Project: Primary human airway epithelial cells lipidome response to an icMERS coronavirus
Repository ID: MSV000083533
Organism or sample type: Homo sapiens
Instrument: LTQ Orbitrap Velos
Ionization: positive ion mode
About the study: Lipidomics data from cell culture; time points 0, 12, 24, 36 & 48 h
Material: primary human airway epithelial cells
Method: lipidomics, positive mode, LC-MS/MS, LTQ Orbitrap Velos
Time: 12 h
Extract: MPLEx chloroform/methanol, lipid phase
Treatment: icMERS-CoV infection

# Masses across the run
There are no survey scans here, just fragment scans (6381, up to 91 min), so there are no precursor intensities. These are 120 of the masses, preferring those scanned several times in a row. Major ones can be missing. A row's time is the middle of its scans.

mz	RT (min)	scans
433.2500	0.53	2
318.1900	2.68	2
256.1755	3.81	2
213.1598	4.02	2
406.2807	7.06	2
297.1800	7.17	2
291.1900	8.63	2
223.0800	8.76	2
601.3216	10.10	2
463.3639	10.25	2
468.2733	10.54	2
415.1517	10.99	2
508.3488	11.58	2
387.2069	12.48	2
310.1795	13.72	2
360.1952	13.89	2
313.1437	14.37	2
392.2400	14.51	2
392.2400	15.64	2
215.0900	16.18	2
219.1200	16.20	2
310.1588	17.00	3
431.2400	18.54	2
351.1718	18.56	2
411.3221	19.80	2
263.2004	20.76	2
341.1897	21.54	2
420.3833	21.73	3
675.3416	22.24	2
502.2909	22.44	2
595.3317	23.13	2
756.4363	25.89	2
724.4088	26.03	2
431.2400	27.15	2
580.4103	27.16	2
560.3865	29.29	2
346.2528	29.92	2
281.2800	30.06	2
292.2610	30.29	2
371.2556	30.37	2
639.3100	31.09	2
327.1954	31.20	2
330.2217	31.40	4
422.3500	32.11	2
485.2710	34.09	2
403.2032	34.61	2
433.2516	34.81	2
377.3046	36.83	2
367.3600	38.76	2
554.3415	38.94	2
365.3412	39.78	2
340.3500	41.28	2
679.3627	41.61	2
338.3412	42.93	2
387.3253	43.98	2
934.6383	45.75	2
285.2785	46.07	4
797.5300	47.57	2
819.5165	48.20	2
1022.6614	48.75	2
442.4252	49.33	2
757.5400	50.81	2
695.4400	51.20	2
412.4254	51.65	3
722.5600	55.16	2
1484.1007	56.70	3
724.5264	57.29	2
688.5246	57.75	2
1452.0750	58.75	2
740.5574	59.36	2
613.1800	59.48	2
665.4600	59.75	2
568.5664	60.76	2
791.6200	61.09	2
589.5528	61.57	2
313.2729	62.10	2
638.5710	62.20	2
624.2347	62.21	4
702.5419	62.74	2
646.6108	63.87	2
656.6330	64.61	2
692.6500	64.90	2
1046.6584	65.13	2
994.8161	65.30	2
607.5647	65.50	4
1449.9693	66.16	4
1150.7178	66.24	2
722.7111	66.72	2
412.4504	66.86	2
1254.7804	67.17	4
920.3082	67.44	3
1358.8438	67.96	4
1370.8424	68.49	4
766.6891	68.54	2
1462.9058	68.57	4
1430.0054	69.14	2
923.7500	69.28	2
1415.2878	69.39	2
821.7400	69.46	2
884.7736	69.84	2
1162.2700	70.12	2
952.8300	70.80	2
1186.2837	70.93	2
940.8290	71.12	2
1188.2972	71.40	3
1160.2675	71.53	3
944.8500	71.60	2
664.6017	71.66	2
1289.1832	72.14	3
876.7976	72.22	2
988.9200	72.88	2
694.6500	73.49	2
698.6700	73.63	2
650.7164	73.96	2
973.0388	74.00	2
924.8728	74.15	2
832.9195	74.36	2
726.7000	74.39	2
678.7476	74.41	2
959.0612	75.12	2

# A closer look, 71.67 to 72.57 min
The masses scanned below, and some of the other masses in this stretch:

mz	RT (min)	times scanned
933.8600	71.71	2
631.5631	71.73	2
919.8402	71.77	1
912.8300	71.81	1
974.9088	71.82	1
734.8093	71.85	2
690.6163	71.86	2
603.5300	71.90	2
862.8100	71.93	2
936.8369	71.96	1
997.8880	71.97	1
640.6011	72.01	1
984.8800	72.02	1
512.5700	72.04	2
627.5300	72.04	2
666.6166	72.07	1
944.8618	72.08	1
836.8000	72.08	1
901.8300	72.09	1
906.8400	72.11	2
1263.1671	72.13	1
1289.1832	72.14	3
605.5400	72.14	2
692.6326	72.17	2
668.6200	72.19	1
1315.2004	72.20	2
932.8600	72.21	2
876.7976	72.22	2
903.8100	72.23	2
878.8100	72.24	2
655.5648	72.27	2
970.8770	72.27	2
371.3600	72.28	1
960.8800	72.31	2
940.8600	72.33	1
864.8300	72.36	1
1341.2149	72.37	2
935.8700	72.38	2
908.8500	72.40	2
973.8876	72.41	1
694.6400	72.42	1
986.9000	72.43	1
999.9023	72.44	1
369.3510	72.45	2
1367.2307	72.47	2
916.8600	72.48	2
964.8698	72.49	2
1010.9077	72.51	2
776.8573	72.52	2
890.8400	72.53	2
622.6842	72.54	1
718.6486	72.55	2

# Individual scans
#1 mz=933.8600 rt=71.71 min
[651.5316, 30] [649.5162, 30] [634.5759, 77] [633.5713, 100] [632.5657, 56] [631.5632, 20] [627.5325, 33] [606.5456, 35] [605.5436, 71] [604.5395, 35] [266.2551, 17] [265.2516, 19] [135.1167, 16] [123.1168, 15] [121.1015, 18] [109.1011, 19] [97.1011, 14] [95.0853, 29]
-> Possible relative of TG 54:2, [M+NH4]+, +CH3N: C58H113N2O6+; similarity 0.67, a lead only. Fragments with one fitting formula: 135.1167 C10H15+, 123.1168 C9H15+, 121.1015 C9H13+, 109.1011 C8H13+, 97.1011 C7H13+, 95.0853 C7H11+.

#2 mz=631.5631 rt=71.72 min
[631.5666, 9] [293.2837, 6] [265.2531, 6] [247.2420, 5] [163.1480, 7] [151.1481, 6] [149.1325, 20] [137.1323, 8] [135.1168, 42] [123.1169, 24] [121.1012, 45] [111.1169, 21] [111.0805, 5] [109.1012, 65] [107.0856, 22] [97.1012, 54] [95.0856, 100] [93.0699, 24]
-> Ion formula C41H75O4+; adduct and structure open. (p = 0.99).
Peaks: 631.5666 C41H75O4+ precursor | 293.2837 C20H37O+ | 265.2531 C18H33O+ | 247.2420 C18H31+ | 163.1480 C12H19+ | 151.1481 C11H19+ | 149.1325 C11H17+ | 137.1323 C10H17+ | 135.1168 C10H15+ | 123.1169 C9H15+ | 121.1012 C9H13+ | 111.1169 C8H15+ | 111.0805 C7H11O+ | 109.1012 C8H13+ | 107.0856 C8H11+ | 97.1012 C7H13+ | 95.0856 C7H11+ | 93.0699 C7H9+

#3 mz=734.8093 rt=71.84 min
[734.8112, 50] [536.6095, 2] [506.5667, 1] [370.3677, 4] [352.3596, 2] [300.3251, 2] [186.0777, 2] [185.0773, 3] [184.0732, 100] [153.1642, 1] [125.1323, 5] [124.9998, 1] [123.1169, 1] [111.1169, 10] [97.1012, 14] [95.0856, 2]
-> Fragments with one fitting formula: 111.1169 C8H15+, 97.1012 C7H13+.

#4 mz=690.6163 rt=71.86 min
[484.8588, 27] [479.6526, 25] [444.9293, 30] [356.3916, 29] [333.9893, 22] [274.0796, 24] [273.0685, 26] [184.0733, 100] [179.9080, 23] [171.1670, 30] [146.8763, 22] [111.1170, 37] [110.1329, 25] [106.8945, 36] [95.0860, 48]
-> Ranked ion formulas (unconfirmed): C40H85NO5P+ 0.10. Fragments with one fitting formula: 111.1170 C8H15+, 95.0860 C7H11+.

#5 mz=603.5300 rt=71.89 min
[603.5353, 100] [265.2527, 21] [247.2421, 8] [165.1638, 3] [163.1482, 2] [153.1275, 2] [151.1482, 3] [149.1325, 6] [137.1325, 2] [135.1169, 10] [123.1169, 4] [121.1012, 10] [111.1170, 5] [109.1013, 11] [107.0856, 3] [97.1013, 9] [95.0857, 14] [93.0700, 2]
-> C39H71O4+; most likely C39H72O5 as [M+H-H2O]+. No structure assigned. (p = 0.96).
Peaks: 603.5353 C39H71O4+ precursor | 265.2527 C18H33O+ | 247.2421 C18H31+ | 165.1638 C12H21+ | 163.1482 C12H19+ | 153.1275 C10H17O+ | 151.1482 C11H19+ | 149.1325 C11H17+ | 137.1325 C10H17+ | 135.1169 C10H15+ | 123.1169 C9H15+ | 121.1012 C9H13+ | 111.1170 C8H15+ | 109.1013 C8H13+ | 107.0856 C8H11+ | 97.1013 C7H13+ | 95.0857 C7H11+ | 93.0700 C7H9+

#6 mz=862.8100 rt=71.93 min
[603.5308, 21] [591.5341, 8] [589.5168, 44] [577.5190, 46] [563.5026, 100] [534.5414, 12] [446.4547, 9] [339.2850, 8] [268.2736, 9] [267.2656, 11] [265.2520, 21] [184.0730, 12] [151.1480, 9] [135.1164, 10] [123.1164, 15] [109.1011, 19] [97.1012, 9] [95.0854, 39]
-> Fragments with one fitting formula: 151.1480 C11H19+, 135.1164 C10H15+, 123.1164 C9H15+, 109.1011 C8H13+, 97.1012 C7H13+, 95.0854 C7H11+.

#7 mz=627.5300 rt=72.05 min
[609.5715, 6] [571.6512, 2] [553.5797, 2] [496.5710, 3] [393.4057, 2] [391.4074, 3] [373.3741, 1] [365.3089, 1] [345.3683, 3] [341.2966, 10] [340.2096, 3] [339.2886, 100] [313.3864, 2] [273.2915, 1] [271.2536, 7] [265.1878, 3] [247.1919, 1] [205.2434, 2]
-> Tentative composition C41H71O4+.
Peaks: 339.2886 C21H39O3+

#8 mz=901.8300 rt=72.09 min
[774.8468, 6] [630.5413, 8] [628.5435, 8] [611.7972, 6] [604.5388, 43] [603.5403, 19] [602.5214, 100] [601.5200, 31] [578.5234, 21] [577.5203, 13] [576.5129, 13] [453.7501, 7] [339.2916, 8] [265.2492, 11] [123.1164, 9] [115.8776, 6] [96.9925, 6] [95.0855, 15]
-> Fragments with one fitting formula: 123.1164 C9H15+, 95.0855 C7H11+.

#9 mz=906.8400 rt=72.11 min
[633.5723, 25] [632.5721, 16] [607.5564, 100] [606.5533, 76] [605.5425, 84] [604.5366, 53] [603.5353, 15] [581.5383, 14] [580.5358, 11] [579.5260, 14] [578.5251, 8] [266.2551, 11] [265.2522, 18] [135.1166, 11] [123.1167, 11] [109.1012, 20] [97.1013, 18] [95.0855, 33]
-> Tentative composition C57H110NO6+. What was isolated is the M+2 isotope of that ion. (p = 0.65)

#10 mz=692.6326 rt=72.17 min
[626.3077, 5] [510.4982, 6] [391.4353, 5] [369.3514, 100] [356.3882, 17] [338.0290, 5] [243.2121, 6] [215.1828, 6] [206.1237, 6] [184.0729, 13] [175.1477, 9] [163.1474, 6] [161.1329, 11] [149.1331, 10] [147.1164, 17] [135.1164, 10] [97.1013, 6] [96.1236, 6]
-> Level 3: CE 20:3 | C47H78O2 | [M+NH4]+.
Peaks: 369.3514 C27H45+ | 356.3882 C23H50NO+ | 243.2121 C18H27+ | 175.1477 C13H19+ | 163.1474 C12H19+ | 161.1329 C12H17+ | 149.1331 C11H17+ | 147.1164 C11H15+ | 135.1164 C10H15+ | 97.1013 C7H13+

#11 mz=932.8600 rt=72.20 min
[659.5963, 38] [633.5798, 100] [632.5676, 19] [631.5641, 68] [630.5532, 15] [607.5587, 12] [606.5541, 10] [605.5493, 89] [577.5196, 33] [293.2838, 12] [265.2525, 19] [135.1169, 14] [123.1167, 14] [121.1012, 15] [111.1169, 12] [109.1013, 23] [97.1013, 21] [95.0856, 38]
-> triacylglycerol; TG 56:2; C59H110O6; [M+NH4]+.
Peaks: 659.5963 C43H79O4+ | 633.5798 C41H77O4+ | 631.5641 C41H75O4+ | 605.5493 C39H73O4+ | 577.5196 C37H69O4+ | 293.2838 C20H37O+ | 265.2525 C18H33O+ | 135.1169 C10H15+ | 123.1167 C9H15+ | 121.1012 C9H13+ | 111.1169 C8H15+ | 109.1013 C8H13+ | 97.1013 C7H13+ | 95.0856 C7H11+

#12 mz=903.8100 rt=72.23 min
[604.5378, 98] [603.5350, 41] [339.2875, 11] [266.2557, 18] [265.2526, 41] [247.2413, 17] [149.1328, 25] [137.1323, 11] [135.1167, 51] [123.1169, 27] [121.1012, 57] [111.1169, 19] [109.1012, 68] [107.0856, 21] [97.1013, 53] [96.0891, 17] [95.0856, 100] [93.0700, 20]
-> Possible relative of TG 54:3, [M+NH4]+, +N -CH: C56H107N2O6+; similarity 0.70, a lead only. Fragments with one fitting formula: 149.1328 C11H17+, 137.1323 C10H17+, 135.1167 C10H15+, 123.1169 C9H15+, 121.1012 C9H13+, 111.1169 C8H15+, 109.1012 C8H13+, 107.0856 C8H11+, 97.1013 C7H13+, 95.0856 C7H11+, 93.0700 C7H9+.

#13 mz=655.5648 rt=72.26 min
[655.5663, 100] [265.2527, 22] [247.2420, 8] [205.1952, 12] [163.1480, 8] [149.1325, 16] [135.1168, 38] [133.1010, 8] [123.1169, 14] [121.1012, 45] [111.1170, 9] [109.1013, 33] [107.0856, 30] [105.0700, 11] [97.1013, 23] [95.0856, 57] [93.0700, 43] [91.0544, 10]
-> C43H75O4+; most likely C43H76O5 as [M+H-H2O]+. No structure assigned. (p = 0.75).
Peaks: 655.5663 C43H75O4+ precursor | 265.2527 C18H33O+ | 247.2420 C18H31+ | 205.1952 C15H25+ | 163.1480 C12H19+ | 149.1325 C11H17+ | 135.1168 C10H15+ | 133.1010 C10H13+ | 123.1169 C9H15+ | 121.1012 C9H13+ | 111.1170 C8H15+ | 109.1013 C8H13+ | 107.0856 C8H11+ | 105.0700 C8H9+ | 97.1013 C7H13+ | 95.0856 C7H11+ | 93.0700 C7H9+ | 91.0544 C7H7+

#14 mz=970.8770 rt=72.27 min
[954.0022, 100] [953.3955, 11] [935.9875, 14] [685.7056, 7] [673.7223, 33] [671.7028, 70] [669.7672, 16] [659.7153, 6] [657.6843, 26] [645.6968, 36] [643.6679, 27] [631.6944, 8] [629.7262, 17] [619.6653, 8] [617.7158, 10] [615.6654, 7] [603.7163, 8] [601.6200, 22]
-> Tentative composition C62H116NO6+.

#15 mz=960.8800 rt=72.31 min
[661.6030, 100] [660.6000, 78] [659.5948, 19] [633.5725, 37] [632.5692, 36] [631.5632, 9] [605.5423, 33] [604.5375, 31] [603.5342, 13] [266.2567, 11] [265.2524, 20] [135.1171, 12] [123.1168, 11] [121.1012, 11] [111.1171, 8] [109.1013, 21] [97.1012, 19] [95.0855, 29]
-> Fragments with one fitting formula: 135.1171 C10H15+, 123.1168 C9H15+, 121.1012 C9H13+, 111.1171 C8H15+, 109.1013 C8H13+, 97.1012 C7H13+, 95.0855 C7H11+.

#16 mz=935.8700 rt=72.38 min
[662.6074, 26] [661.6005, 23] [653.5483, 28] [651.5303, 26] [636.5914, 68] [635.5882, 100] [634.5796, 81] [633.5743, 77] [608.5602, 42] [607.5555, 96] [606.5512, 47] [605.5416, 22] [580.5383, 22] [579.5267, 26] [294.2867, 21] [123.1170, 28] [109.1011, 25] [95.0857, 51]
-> Fragments with one fitting formula: 123.1170 C9H15+, 109.1011 C8H13+, 95.0857 C7H11+.

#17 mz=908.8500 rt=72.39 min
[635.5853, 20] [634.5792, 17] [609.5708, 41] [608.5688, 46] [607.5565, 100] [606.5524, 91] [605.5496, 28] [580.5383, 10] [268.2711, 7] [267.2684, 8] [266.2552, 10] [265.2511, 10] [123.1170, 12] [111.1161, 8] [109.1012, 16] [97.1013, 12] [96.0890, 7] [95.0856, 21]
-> Fragments with one fitting formula: 123.1170 C9H15+, 111.1161 C8H15+, 109.1012 C8H13+, 97.1013 C7H13+, 95.0856 C7H11+.

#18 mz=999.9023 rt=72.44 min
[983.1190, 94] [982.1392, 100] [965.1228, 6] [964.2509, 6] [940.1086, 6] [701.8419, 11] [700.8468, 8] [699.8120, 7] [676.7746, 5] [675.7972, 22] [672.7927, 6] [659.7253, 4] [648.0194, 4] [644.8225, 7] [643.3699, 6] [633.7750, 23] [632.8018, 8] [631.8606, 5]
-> Tentative composition C63H119N2O6+. Another ion of the same compound would help confirm this.

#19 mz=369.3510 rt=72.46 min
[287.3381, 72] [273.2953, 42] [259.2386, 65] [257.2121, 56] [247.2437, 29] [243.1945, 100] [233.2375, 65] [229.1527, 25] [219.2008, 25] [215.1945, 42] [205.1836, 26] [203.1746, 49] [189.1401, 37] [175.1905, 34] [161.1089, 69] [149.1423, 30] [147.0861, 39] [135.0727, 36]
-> Ion formula C27H45+; adduct and structure open. This scan alone may not settle the call. Much of the strong signal is not assigned to this ion.

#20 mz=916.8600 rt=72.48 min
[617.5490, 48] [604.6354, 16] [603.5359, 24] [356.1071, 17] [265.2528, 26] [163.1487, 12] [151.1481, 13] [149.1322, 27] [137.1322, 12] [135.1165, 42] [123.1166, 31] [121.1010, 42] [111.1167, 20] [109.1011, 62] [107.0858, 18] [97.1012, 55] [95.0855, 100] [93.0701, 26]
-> Fragments with one fitting formula: 163.1487 C12H19+, 151.1481 C11H19+, 149.1322 C11H17+, 137.1322 C10H17+, 135.1165 C10H15+, 123.1166 C9H15+, 121.1010 C9H13+, 111.1167 C8H15+, 109.1011 C8H13+, 107.0858 C8H11+, 97.1012 C7H13+, 95.0855 C7H11+, 93.0701 C7H9+.

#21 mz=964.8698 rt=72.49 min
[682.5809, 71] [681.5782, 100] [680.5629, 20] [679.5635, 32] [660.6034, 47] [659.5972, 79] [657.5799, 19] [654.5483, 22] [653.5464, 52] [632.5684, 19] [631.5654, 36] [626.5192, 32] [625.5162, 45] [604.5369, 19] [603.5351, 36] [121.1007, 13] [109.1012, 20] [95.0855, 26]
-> Fragments with one fitting formula: 121.1007 C9H13+, 109.1012 C8H13+, 95.0855 C7H11+.

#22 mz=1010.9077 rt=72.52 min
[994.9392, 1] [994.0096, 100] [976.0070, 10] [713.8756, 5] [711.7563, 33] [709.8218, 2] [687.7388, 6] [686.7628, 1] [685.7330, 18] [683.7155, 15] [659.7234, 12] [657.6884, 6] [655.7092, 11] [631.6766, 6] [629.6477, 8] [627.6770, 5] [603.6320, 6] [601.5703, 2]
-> Tentative composition C65H120NO6+. Much of the strong signal is not assigned to this ion.

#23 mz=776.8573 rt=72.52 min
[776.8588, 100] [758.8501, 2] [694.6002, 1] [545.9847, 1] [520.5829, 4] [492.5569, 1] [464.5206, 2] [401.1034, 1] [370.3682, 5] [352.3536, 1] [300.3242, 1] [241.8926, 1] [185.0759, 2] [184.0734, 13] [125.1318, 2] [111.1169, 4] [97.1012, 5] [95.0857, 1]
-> Mass differences fit H2O to 758.8501. Fragments with one fitting formula: 125.1318 C9H17+, 111.1169 C8H15+, 97.1012 C7H13+, 95.0857 C7H11+.

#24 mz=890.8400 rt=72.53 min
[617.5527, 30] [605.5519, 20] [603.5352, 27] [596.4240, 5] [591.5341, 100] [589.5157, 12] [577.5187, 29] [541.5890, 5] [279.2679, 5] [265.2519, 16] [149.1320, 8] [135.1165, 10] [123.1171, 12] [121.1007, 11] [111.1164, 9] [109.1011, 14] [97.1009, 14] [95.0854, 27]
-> Fragments with one fitting formula: 149.1320 C11H17+, 135.1165 C10H15+, 123.1171 C9H15+, 121.1007 C9H13+, 111.1164 C8H15+, 109.1011 C8H13+, 97.1009 C7H13+, 95.0854 C7H11+.

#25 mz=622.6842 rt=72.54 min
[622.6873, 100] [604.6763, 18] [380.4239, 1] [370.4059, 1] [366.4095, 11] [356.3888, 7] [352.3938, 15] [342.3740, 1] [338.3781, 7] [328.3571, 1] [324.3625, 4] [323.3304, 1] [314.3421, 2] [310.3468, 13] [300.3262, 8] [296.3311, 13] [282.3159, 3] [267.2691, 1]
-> C42H88NO+; most likely C42H87NO as [M+H]+. No structure assigned. (p = 0.83).
Peaks: 622.6873 C42H88NO+ precursor | 604.6763 C42H86N+ loss of H2O | 380.4239 C26H54N+ | 370.4059 C24H52NO+ | 366.4095 C25H52N+ | 356.3888 C23H50NO+ | 352.3938 C24H50N+ | 338.3781 C23H48N+ | 328.3571 C21H46NO+ | 324.3625 C22H46N+ | 314.3421 C20H44NO+ | 310.3468 C21H44N+ | 300.3262 C19H42NO+ | 296.3311 C20H42N+ | 282.3159 C19H40N+

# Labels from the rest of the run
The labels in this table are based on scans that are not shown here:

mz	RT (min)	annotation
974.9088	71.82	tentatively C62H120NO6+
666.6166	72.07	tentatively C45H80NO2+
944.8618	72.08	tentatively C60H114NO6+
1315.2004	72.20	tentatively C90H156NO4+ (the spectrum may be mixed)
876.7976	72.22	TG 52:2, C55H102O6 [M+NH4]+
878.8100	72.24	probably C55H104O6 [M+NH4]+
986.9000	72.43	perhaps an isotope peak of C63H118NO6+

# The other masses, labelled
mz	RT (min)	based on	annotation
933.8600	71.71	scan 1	unassigned
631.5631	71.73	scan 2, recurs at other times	C41H75O4+ (perhaps background, or a peak's tail)
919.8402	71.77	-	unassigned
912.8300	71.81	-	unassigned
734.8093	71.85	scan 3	unassigned
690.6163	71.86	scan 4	unassigned
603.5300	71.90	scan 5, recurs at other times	probably C39H72O5 [M+H-H2O]+ (perhaps background, or a peak's tail)
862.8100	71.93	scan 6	unassigned
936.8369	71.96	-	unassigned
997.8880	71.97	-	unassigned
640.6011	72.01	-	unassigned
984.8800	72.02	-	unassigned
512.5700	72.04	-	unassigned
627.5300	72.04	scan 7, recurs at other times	tentatively C41H71O4+ (perhaps background, or a peak's tail)
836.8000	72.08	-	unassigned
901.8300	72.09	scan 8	unassigned
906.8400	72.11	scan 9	perhaps an isotope peak of C57H110NO6+
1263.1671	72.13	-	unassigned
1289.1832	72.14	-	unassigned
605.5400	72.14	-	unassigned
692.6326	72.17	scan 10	CE 20:3, C47H78O2 [M+NH4]+
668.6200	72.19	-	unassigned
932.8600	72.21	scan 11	TG 56:2, C59H110O6 [M+NH4]+
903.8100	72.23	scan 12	unassigned
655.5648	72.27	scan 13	probably C43H76O5 [M+H-H2O]+
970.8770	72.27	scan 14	tentatively C62H116NO6+
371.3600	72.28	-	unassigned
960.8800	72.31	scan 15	unassigned
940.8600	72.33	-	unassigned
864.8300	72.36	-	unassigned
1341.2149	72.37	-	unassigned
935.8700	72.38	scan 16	unassigned
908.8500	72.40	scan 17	unassigned
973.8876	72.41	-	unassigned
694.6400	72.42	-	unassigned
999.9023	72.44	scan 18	tentatively C63H119N2O6+
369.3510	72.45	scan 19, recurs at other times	probably C27H45+ (the spectrum may be mixed) (perhaps background, or a peak's tail)
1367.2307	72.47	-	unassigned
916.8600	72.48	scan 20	unassigned
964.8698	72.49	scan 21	unassigned
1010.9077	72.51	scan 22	tentatively C65H120NO6+ (the spectrum may be mixed)
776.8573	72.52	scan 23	unassigned
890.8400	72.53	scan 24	unassigned
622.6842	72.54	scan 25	probably C42H87NO [M+H]+
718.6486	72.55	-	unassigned